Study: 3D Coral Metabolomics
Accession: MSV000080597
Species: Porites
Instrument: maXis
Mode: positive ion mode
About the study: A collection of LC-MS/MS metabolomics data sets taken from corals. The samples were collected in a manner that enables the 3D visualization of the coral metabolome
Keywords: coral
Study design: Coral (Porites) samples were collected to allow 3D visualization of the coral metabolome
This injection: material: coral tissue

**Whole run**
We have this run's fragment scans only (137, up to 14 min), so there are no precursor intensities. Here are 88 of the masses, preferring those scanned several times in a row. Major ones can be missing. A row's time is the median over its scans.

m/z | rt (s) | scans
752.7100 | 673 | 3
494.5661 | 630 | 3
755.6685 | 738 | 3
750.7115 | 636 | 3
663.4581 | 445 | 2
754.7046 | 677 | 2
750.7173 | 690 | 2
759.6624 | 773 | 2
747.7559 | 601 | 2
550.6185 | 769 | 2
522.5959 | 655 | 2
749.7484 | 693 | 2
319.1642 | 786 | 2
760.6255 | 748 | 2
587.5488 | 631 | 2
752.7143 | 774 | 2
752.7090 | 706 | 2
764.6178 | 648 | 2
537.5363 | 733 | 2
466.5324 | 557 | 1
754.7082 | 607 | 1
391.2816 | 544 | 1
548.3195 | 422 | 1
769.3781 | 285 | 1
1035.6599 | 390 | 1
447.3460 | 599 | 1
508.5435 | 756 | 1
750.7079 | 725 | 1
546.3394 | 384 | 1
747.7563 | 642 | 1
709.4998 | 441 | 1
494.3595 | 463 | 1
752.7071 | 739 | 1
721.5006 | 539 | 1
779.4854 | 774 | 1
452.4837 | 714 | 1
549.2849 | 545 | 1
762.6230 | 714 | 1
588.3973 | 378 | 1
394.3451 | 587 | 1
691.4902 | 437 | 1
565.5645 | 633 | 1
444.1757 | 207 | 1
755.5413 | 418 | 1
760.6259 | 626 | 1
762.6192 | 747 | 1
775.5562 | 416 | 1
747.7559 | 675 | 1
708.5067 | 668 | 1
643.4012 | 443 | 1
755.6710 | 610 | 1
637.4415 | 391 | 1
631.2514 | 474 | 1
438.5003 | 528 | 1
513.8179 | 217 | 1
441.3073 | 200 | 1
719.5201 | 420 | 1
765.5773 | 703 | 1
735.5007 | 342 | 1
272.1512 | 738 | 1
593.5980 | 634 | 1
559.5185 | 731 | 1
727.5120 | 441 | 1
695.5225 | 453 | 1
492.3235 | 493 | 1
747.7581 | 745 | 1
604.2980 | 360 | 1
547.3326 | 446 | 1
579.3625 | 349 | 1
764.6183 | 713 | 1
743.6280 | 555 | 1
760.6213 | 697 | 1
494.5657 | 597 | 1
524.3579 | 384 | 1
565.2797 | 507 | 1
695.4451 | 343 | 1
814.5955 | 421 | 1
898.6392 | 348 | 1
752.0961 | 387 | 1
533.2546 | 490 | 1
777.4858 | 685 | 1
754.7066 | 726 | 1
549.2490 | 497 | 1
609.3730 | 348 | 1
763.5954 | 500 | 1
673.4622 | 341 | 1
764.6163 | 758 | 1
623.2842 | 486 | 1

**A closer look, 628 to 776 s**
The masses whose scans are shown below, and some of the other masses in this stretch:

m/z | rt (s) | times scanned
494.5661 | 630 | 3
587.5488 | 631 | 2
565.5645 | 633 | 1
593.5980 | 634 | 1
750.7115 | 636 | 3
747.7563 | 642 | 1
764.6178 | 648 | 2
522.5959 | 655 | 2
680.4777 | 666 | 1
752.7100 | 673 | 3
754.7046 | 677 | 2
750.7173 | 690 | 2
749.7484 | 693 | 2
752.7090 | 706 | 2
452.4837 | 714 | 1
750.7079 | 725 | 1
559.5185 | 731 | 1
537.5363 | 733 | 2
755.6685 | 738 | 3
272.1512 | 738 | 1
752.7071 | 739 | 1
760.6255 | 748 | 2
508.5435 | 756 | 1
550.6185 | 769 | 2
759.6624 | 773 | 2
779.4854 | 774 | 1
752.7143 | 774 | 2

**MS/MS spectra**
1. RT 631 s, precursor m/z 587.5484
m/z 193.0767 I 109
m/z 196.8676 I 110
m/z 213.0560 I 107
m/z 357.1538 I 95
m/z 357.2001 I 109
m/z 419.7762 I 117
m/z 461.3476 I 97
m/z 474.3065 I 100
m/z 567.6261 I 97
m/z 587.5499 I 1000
Composition C36H72N2NaO2+; not identified further. Another ion of the same compound would help confirm this.

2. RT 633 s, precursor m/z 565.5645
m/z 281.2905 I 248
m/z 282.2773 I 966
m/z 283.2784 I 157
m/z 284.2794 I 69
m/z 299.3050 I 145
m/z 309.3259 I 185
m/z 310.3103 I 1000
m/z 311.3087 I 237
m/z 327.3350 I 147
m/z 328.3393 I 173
[M+H]+ of C36H72N2O2; probably N-[2-(hexadecanoylamino)ethyl]octadecanamide, CCCCCCCCCCCCCCCCCC(=O)NCCNC(=O)CCCCCCCCCCCCCCC or a near isomer. Confidence 0.74. Class: Fatty Acyls.
Peak formulas, by exact mass:
  m/z 282.2773 C18H36NO+
  m/z 299.3050 C18H39N2O+
  m/z 309.3259 C20H41N2+
  m/z 310.3103 C20H40NO+
  m/z 327.3350 C20H43N2O+

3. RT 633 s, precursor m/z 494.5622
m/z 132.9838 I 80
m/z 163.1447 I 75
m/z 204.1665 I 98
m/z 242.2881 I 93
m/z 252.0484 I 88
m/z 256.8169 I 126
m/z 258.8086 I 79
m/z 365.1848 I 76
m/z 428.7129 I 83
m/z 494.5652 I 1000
Ion formula probably C34H72N+. This scan alone may not settle the call.

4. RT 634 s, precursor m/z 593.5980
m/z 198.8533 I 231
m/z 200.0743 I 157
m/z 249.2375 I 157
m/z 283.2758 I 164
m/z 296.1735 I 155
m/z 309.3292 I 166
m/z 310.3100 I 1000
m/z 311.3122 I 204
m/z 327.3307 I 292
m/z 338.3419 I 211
Ion formula probably C38H77N2O2+. Much of the strong signal is not assigned to this ion.

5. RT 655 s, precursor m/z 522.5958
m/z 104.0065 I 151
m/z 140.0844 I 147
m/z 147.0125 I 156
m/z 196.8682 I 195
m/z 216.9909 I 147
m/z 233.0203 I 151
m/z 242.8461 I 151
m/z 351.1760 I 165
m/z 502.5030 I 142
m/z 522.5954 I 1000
Ion formula probably C36H76N+. Much of the strong signal is not assigned to this ion.

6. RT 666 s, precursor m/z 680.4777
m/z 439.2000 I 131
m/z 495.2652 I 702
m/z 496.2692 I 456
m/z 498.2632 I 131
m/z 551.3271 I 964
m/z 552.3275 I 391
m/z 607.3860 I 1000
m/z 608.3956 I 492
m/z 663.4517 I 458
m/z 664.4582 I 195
Ion formula probably C42H67NO4P+. Confidence 0.86. Class: Organic phosphoric acids and derivatives.
Peak formulas, by exact mass:
  m/z 439.2000 C26H32O4P+
  m/z 495.2652 C30H40O4P+
  m/z 551.3271 C34H48O4P+
  m/z 607.3860 C38H56O4P+
  m/z 663.4517 C42H64O4P+

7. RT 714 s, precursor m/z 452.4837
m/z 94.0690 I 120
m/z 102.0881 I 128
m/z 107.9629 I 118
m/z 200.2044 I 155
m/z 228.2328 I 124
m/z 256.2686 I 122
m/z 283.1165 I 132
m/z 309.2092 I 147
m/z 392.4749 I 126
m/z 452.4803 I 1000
Ion formula probably C30H62NO+. This scan alone may not settle the call. Much of the strong signal is not assigned to this ion.

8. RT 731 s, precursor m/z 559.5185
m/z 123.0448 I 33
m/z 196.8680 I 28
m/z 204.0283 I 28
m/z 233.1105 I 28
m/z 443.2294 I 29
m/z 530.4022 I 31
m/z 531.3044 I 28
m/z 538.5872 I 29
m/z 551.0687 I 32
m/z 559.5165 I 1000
Ion formula probably C34H68N2NaO2+. Another ion of the same compound would help confirm this.

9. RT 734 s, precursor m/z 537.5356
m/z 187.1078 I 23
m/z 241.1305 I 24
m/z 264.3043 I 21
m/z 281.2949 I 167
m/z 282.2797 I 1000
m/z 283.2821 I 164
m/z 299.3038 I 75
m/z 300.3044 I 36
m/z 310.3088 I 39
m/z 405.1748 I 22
Tentatively N-[2-(hexadecanoylamino)ethyl]hexadecanamide, CCCCCCCCCCCCCCCC(=O)NCCNC(=O)CCCCCCCCCCCCCCC or a related isomer (C34H68N2O2, [M+H]+). Confidence 0.69. Class: Fatty Acyls.
Peak formulas, by exact mass:
  m/z 281.2949 C18H37N2+
  m/z 282.2797 C18H36NO+
  m/z 299.3038 C18H39N2O+

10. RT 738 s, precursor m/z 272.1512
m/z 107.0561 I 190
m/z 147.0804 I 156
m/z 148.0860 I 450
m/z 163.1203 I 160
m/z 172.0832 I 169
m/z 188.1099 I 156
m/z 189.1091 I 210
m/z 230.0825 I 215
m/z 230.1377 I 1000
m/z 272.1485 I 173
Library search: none. Formula: undetermined.

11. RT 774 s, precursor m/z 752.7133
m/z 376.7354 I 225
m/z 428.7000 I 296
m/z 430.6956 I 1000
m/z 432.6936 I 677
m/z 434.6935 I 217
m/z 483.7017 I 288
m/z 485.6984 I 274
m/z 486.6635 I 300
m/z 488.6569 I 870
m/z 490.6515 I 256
Ion formula probably C47H94NO5+. Much of the strong signal is not assigned to this ion.

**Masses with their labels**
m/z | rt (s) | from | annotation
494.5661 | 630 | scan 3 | tentatively C34H72N+
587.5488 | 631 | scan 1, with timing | probably [M+Na]+ of the molecule that gives 565.5645 (likely N-[2-(hexadecanoylamino)ethyl]octadecanamide or an isomer), usually a lab contaminant
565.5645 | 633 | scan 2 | likely N-[2-(hexadecanoylamino)ethyl]octadecanamide or an isomer, C36H72N2O2 [M+H]+, usually a lab contaminant
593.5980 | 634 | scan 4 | tentatively C38H77N2O2+ (the spectrum may be mixed)
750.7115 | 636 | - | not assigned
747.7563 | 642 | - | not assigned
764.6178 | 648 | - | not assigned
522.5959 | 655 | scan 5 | tentatively C36H76N+ (the spectrum may be mixed)
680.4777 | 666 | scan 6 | tentatively C42H67NO4P+
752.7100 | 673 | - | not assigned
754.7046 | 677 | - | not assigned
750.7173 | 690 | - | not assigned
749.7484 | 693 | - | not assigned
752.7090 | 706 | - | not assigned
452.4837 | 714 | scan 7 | tentatively C30H62NO+ (the spectrum may be mixed)
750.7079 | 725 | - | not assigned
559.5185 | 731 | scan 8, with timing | probably [M+Na]+ of the molecule that gives 537.5363 (tentatively N-[2-(hexadecanoylamino)ethyl]hexadecanamide or an isomer), usually a lab contaminant
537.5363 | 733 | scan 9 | tentatively N-[2-(hexadecanoylamino)ethyl]hexadecanamide or an isomer, C34H68N2O2 [M+H]+, usually a lab contaminant
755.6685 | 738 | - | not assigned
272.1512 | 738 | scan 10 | not assigned
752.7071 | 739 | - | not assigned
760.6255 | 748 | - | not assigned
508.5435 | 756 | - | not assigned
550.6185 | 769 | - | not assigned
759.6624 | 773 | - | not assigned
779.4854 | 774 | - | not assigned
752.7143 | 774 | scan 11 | tentatively C47H94NO5+ (the spectrum may be mixed)

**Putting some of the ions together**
- At 633 s, 2 masses probably come from one molecule, likely N-[2-(hexadecanoylamino)ethyl]octadecanamide or an isomer (C36H72N2O2), usually a lab contaminant: 565.5645 [M+H]+ and 587.5488 [M+Na]+.
- At 733 s, 2 masses probably come from one molecule, tentatively N-[2-(hexadecanoylamino)ethyl]hexadecanamide or an isomer (C34H68N2O2), usually a lab contaminant: 537.5363 [M+H]+ and 559.5185 [M+Na]+.